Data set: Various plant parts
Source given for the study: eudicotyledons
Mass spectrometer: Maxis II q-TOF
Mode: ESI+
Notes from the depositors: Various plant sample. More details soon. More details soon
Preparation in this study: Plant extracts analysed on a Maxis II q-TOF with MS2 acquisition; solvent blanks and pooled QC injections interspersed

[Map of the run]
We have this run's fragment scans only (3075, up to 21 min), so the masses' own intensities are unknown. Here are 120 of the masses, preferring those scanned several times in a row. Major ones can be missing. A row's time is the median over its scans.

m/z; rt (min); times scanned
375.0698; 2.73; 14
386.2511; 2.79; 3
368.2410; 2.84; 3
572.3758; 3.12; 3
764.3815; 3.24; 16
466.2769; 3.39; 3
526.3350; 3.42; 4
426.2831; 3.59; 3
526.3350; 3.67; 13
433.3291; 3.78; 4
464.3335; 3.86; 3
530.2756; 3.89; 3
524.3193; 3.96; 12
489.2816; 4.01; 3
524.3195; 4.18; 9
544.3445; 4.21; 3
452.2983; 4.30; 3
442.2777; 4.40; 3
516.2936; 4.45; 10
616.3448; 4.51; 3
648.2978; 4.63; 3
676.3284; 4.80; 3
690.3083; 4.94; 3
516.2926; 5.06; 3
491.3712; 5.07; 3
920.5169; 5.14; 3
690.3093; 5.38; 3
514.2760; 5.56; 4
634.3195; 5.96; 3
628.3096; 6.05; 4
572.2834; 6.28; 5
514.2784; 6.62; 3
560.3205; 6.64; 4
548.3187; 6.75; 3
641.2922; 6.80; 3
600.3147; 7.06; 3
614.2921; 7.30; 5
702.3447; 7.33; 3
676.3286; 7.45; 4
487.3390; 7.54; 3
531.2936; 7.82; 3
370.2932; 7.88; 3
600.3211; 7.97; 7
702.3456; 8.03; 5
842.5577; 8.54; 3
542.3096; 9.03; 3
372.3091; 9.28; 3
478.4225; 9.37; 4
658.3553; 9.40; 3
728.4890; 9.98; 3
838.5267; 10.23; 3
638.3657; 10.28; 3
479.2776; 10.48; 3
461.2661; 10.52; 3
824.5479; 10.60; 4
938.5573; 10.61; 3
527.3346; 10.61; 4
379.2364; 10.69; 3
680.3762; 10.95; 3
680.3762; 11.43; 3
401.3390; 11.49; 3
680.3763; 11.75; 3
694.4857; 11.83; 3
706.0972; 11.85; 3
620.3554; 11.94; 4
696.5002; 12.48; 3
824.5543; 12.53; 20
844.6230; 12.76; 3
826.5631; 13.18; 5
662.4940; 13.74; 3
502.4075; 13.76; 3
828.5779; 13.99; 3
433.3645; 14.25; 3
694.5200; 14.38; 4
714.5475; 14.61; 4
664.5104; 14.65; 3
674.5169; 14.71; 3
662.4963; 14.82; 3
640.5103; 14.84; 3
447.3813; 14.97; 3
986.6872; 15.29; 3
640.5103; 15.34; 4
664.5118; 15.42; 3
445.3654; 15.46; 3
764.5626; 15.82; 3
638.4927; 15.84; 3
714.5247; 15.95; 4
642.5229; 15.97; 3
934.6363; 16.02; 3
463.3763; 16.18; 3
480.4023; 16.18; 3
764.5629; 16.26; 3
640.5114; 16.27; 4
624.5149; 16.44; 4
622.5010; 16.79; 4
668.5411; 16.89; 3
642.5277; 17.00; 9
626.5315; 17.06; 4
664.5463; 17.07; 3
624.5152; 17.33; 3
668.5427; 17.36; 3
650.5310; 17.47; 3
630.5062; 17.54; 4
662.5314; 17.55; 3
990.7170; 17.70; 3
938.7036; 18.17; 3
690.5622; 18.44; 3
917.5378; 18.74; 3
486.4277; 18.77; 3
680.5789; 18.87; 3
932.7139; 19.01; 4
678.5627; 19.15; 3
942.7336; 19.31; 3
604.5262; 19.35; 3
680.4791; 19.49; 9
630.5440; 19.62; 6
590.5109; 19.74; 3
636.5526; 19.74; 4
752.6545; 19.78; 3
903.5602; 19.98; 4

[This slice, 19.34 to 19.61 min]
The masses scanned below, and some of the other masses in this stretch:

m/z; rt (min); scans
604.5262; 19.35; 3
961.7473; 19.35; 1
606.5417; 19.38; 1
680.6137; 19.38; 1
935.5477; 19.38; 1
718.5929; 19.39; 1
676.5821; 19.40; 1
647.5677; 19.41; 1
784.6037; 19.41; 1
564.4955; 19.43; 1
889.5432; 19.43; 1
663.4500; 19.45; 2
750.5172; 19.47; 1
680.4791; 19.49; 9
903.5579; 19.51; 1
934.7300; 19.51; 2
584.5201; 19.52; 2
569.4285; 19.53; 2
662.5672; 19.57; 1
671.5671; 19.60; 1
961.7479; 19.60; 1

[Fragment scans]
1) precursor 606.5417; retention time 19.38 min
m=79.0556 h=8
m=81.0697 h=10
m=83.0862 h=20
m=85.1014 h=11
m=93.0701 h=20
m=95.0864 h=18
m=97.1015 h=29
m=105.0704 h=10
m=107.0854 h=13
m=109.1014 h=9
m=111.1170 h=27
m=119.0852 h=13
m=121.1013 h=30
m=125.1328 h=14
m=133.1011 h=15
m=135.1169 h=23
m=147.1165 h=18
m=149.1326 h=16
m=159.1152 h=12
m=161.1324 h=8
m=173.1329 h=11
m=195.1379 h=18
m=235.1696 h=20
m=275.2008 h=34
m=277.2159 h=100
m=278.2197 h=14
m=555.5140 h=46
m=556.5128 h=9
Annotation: C38H72NO4+; most likely C38H68O4 as [M+NH4]+. No structure assigned. Confidence 0.85.
Peak formulas, by exact mass: 81.0697: C6H9+; 83.0862: C6H11+; 85.1014: C6H13+; 93.0701: C7H9+; 97.1015: C7H13+; 105.0704: C8H9+; 107.0854: C8H11+; 109.1014: C8H13+; 111.1170: C8H15+; 119.0852: C9H11+; 125.1328: C9H17+; 149.1326: C11H17+; 173.1329: C13H17+; 195.1379: C12H19O2+; 235.1696: C15H23O2+; 275.2008: C18H27O2+; 277.2159: C18H29O2+

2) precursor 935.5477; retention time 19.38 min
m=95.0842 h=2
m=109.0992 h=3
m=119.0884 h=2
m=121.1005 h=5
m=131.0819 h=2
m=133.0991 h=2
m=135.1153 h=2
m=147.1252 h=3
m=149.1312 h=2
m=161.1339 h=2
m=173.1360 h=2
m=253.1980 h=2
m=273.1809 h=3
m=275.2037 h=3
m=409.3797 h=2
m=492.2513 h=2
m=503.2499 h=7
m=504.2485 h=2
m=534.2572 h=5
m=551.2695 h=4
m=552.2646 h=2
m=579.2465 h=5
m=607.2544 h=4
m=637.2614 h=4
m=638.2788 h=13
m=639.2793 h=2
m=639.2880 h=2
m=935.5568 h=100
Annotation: By mass alone: 149.1312 C11H17+. No formula scored well. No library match.

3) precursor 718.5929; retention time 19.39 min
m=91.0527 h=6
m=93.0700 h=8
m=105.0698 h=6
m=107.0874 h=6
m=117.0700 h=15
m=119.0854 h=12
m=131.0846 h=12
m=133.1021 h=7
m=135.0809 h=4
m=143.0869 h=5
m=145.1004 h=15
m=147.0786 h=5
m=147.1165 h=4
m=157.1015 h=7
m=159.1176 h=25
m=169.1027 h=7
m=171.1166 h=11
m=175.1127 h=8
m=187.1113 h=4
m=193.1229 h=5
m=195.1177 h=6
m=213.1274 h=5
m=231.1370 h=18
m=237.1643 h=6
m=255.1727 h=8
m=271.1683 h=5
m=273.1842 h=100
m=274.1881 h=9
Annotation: Ion formula probably C44H80NO6+. Confidence 0.57.
Peak formulas, by exact mass: 93.0700: C7H9+; 105.0698: C8H9+; 117.0700: C9H9+; 119.0854: C9H11+; 131.0846: C10H11+; 135.0809: C9H11O+; 157.1015: C12H13+; 171.1166: C13H15+; 187.1113: C13H15O+; 193.1229: C12H17O2+; 213.1274: C15H17O+; 231.1370: C15H19O2+; 237.1643: C18H21+; 255.1727: C18H23O+; 271.1683: C18H23O2+; 273.1842: C18H25O2+

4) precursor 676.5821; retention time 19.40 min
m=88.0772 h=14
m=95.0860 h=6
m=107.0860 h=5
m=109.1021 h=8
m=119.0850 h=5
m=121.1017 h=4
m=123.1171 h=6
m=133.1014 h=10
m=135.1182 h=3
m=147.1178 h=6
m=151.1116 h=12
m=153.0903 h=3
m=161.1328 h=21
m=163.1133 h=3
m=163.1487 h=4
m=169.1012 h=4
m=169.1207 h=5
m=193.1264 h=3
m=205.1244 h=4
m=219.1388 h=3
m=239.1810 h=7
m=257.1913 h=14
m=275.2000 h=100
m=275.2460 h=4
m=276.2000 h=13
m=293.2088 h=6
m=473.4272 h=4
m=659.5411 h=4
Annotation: Likely the lipid Cer 40:1;O4 (C40H79NO5, [M+Na]+). This ion alone may not settle the call. Confidence 0.86.
Peak formulas, by exact mass: 95.0860: C7H11+; 107.0860: C8H11+; 119.0850: C9H11+; 123.1171: C9H15+; 151.1116: C10H15O+; 169.1012: C13H13+; 275.2000: C18H27O2+

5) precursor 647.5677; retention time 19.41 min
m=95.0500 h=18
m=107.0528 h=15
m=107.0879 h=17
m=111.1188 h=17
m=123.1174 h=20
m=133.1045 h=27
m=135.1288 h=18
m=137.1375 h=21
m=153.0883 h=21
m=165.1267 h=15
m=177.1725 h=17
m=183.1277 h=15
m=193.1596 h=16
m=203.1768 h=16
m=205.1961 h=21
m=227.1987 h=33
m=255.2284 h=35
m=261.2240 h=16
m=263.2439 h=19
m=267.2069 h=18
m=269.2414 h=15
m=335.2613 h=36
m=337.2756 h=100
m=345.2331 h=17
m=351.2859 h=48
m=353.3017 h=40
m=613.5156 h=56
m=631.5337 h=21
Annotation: Ion formula probably C40H75N2O4+.

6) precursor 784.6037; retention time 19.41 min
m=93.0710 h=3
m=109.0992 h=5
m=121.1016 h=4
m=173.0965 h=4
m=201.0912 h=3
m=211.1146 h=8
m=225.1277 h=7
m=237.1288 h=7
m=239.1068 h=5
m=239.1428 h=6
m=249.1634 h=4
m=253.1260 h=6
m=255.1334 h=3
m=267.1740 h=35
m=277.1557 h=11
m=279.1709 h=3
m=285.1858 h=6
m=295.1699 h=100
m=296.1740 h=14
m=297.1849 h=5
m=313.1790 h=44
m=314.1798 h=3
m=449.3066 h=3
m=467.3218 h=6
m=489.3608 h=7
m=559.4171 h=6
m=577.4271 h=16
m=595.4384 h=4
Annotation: Ion formula probably C48H82NO7+. Confidence 0.81.
Peak formulas, by exact mass: 225.1277: C16H17O+; 239.1068: C16H15O2+; 239.1428: C17H19O+; 253.1260: C10H21O7+; 267.1740: C19H23O+; 285.1858: C19H25O2+; 295.1699: C20H23O2+; 297.1849: C20H25O2+; 313.1790: C20H25O3+

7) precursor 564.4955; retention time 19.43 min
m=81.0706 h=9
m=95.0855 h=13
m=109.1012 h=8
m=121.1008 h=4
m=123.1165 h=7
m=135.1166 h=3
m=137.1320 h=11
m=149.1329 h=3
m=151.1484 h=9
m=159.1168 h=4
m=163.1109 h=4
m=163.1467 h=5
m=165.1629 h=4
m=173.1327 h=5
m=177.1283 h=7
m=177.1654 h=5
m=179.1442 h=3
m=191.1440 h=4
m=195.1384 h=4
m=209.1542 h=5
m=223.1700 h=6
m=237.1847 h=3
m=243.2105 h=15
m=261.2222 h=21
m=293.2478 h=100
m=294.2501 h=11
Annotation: C35H66NO4+; most likely C35H62O4 as [M+NH4]+. No structure assigned. Confidence 0.95.
Peak formulas, by exact mass: 81.0706: C6H9+; 95.0855: C7H11+; 109.1012: C8H13+; 123.1165: C9H15+; 137.1320: C10H17+; 151.1484: C11H19+; 163.1109: C11H15O+; 163.1467: C12H19+; 173.1327: C13H17+; 209.1542: C13H21O2+; 223.1700: C14H23O2+; 243.2105: C18H27+; 261.2222: C18H29O+; 293.2478: C19H33O2+

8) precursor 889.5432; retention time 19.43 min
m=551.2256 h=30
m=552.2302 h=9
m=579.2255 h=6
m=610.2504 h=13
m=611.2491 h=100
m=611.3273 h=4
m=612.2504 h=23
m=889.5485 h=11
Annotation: C54H73N4O7+; most likely C54H72N4O7 as [M+H]+. No structure assigned. Confidence 0.90. Class: Tetrapyrroles and derivatives.
Peak formulas, by exact mass: 551.2256: C32H31N4O5+; 579.2255: C33H31N4O6+; 610.2504: C35H36N3O7+; 611.2491: C34H35N4O7+; 889.5485: precursor

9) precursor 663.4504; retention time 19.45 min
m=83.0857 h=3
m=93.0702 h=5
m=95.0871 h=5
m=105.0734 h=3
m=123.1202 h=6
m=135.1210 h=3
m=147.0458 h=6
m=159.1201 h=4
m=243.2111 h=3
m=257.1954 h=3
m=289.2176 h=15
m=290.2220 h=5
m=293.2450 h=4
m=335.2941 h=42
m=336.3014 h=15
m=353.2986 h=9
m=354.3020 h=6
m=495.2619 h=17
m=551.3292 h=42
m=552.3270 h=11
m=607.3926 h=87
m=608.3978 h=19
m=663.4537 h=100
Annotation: Tentatively Tris(2,4-di-tert-butylphenyl)phosphate, CC(C)(C)c1ccc(OP(=O)(Oc2ccc(C(C)(C)C)cc2C(C)(C)C)Oc2ccc(C(C)(C)C)cc2C(C)(C)C)c(C(C)(C)C)c1 or a related isomer (C42H63O4P, [M+H]+). Confidence 0.53. Class: Organic phosphoric acids and derivatives.
Peak formulas, by exact mass: 93.0702: C7H9+; 495.2619: C30H40O4P+; 551.3292: C34H48O4P+; 607.3926: C38H56O4P+; 663.4537: precursor
Candidates for C42H63O4P [M+H]+, with the chance of each: 0.40 Tris(2,4-di-tert-butylphenyl)phosphate, CC(C)(C)c1ccc(OP(=O)(Oc2ccc(C(C)(C)C)cc2C(C)(C)C)Oc2ccc(C(C)(C)C)cc2C(C)(C)C)c(C(C)(C)C)c1; 0.60 none of these

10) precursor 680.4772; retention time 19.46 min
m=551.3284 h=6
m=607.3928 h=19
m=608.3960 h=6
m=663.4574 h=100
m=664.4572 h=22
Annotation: Comes out with scan 9, and the two masses fit one molecule, C42H63O4P, as [M+H]+ there and [M+NH4]+ here. That would make the ion C42H67NO4P+.

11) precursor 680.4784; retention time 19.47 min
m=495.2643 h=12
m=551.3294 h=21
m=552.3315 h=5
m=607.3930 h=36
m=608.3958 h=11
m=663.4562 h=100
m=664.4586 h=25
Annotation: Appears at about the same time as scan 9, and together they fit one molecule, C42H63O4P, as [M+H]+ there and [M+NH4]+ here. The ion is then C42H67NO4P+.

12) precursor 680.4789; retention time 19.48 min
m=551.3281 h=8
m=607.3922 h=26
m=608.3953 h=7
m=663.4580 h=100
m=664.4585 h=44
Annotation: Elutes with scan 9, and the two masses fit one molecule, C42H63O4P, as [M+H]+ there and [M+NH4]+ here. The ion is then C42H67NO4P+.

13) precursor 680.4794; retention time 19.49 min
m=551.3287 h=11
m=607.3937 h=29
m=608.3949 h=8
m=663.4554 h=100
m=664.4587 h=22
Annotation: Elutes with scan 9, and the two masses fit one molecule, C42H63O4P, as [M+H]+ there and [M+NH4]+ here. [M+NH4]+ of C42H63O4P; best candidate, uncertain: Tris(2,4-di-tert-butylphenyl)phosphate, CC(C)(C)c1ccc(OP(=O)(Oc2ccc(C(C)(C)C)cc2C(C)(C)C)Oc2ccc(C(C)(C)C)cc2C(C)(C)C)c(C(C)(C)C)c1. This scan alone may not settle the call. Confidence 0.66.
Peak formulas, by exact mass: 551.3287: C34H48O4P+; 663.4554: C42H64O4P+
Candidates for C42H63O4P [M+NH4]+, with the chance of each: 0.66 Tris(2,4-di-tert-butylphenyl)phosphate, CC(C)(C)c1ccc(OP(=O)(Oc2ccc(C(C)(C)C)cc2C(C)(C)C)Oc2ccc(C(C)(C)C)cc2C(C)(C)C)c(C(C)(C)C)c1; 0.34 none of these

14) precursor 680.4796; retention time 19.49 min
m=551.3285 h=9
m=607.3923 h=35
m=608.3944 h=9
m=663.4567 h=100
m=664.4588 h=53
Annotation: Comes out with scan 9, and together they fit one molecule, C42H63O4P, as [M+H]+ there and [M+NH4]+ here. So this ion is probably C42H67NO4P+.

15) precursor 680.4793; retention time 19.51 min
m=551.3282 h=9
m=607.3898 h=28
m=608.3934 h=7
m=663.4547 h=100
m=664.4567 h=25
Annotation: Appears at about the same time as scan 9, and the two masses fit one molecule, C42H63O4P, as [M+H]+ there and [M+NH4]+ here. [M+NH4]+ of C42H63O4P; best candidate, uncertain: Tris(2,4-di-tert-butylphenyl)phosphate, CC(C)(C)c1ccc(OP(=O)(Oc2ccc(C(C)(C)C)cc2C(C)(C)C)Oc2ccc(C(C)(C)C)cc2C(C)(C)C)c(C(C)(C)C)c1. This scan alone may not settle the call. Confidence 0.65.
Peak formulas, by exact mass: 551.3282: C34H48O4P+; 607.3898: C38H56O4P+; 663.4547: C42H64O4P+
Candidates for C42H63O4P [M+NH4]+, with the chance of each: 0.65 Tris(2,4-di-tert-butylphenyl)phosphate, CC(C)(C)c1ccc(OP(=O)(Oc2ccc(C(C)(C)C)cc2C(C)(C)C)Oc2ccc(C(C)(C)C)cc2C(C)(C)C)c(C(C)(C)C)c1; 0.35 none of these

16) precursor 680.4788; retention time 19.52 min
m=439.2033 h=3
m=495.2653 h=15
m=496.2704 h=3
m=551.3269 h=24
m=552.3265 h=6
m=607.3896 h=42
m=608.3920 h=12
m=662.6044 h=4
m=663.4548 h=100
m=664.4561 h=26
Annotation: Elutes with scan 9, and the two masses fit one molecule, C42H63O4P, as [M+H]+ there and [M+NH4]+ here. [M+NH4]+ of C42H63O4P; best candidate, uncertain: Tris(2,4-di-tert-butylphenyl)phosphate, CC(C)(C)c1ccc(OP(=O)(Oc2ccc(C(C)(C)C)cc2C(C)(C)C)Oc2ccc(C(C)(C)C)cc2C(C)(C)C)c(C(C)(C)C)c1. This scan alone may not settle the call. Confidence 0.68.
Peak formulas, by exact mass: 495.2653: C30H40O4P+; 551.3269: C34H48O4P+; 607.3896: C38H56O4P+; 663.4548: C42H64O4P+
Candidates for C42H63O4P [M+NH4]+, with the chance of each: 0.68 Tris(2,4-di-tert-butylphenyl)phosphate, CC(C)(C)c1ccc(OP(=O)(Oc2ccc(C(C)(C)C)cc2C(C)(C)C)Oc2ccc(C(C)(C)C)cc2C(C)(C)C)c(C(C)(C)C)c1; 0.32 none of these

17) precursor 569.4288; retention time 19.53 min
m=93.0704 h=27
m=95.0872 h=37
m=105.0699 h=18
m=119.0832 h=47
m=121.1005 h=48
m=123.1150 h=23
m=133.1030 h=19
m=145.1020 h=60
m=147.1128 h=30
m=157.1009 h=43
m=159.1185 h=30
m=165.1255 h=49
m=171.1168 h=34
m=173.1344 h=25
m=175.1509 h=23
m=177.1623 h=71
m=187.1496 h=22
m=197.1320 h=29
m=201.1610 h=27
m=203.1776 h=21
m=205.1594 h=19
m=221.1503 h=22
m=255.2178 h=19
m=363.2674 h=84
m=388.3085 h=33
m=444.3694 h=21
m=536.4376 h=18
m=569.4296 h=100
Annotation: Ion formula probably C40H57O2+. This scan alone may not settle the call.

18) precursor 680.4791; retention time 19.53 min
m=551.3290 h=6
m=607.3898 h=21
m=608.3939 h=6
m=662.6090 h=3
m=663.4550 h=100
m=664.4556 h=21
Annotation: Elutes with scan 9, and together they fit one molecule, C42H63O4P, as [M+H]+ there and [M+NH4]+ here. [M+NH4]+ of C42H63O4P; best candidate, uncertain: Tris(2,4-di-tert-butylphenyl)phosphate, CC(C)(C)c1ccc(OP(=O)(Oc2ccc(C(C)(C)C)cc2C(C)(C)C)Oc2ccc(C(C)(C)C)cc2C(C)(C)C)c(C(C)(C)C)c1. This scan alone may not settle the call. Confidence 0.68.
Peak formulas, by exact mass: 551.3290: C34H48O4P+; 607.3898: C38H56O4P+; 663.4550: C42H64O4P+
Candidates for C42H63O4P [M+NH4]+, with the chance of each: 0.68 Tris(2,4-di-tert-butylphenyl)phosphate, CC(C)(C)c1ccc(OP(=O)(Oc2ccc(C(C)(C)C)cc2C(C)(C)C)Oc2ccc(C(C)(C)C)cc2C(C)(C)C)c(C(C)(C)C)c1; 0.32 none of these

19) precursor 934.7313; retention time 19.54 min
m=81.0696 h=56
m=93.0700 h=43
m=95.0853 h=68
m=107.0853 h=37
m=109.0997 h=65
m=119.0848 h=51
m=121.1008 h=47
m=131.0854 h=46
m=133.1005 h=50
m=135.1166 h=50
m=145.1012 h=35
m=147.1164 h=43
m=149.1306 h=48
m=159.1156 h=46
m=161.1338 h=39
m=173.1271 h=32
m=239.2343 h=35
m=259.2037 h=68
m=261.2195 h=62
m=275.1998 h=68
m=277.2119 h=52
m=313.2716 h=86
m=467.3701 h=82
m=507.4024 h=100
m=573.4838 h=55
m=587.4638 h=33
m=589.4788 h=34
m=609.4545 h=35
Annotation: By mass alone: 131.0854 C10H11+, 119.0848 C9H11+, 107.0853 C8H11+, 95.0853 C7H11+, 93.0700 C7H9+, 81.0696 C6H9+. No formula scored well. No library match.

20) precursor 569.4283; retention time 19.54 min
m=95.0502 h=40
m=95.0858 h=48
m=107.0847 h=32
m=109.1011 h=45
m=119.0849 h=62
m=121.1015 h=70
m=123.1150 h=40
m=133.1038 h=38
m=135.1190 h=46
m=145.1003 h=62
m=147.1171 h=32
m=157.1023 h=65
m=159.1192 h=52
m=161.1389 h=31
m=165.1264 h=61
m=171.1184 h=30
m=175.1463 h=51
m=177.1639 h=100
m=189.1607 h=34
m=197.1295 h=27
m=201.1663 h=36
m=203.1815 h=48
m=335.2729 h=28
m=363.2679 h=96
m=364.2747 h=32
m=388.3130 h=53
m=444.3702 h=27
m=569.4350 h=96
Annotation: By mass alone: 119.0849 C9H11+, 109.1011 C8H13+, 107.0847 C8H11+, 95.0858 C7H11+. No formula scored well. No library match.

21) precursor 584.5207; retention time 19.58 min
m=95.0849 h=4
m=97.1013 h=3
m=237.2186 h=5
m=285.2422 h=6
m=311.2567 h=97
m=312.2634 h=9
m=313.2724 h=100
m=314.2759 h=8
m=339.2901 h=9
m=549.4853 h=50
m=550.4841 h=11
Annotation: Fragments are those of a diacylglycerol. Mass fits DG 16:0_16:1, C35H66O5, as [M+NH4]+.
Peak formulas, by exact mass: 95.0849: C7H11+; 285.2422: C17H33O3+; 311.2567: C19H35O3+; 313.2724: C19H37O3+; 339.2901: C21H39O3+; 549.4853: C35H65O4+; 550.4841: C34H64NO4+

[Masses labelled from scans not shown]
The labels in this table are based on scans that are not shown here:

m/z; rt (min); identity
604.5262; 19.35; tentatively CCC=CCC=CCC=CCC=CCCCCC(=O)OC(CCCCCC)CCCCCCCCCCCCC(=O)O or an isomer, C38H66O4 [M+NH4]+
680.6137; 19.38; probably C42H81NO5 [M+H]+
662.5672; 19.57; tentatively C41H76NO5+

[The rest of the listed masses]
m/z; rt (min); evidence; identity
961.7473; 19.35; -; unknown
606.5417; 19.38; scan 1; probably C38H68O4 [M+NH4]+
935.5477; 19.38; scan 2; unknown
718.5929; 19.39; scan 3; tentatively C44H80NO6+
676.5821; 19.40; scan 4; likely Cer 40:1;O4, C40H79NO5 [M+Na]+
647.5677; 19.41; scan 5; tentatively C40H75N2O4+
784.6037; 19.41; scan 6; tentatively C48H82NO7+
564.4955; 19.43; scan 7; probably C35H62O4 [M+NH4]+
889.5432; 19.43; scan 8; probably C54H72N4O7 [M+H]+
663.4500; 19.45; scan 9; tentatively Tris(2,4-di-tert-butylphenyl)phosphate or an isomer, C42H63O4P [M+H]+, usually a lab contaminant
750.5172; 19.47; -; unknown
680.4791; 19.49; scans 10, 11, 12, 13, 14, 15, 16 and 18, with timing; probably [M+NH4]+ of the molecule that gives 663.4500 (tentatively Tris(2,4-di-tert-butylphenyl)phosphate or an isomer), usually a lab contaminant
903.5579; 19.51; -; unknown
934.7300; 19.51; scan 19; unknown
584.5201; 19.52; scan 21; DG 16:0_16:1, C35H66O5 [M+NH4]+
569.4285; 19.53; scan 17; tentatively C40H57O2+
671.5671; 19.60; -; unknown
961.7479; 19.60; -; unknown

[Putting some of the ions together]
- At 19.45 min, 2 masses probably come from one molecule, tentatively Tris(2,4-di-tert-butylphenyl)phosphate or an isomer (C42H63O4P), usually a lab contaminant: 663.4500 [M+H]+ and 680.4791 [M+NH4]+.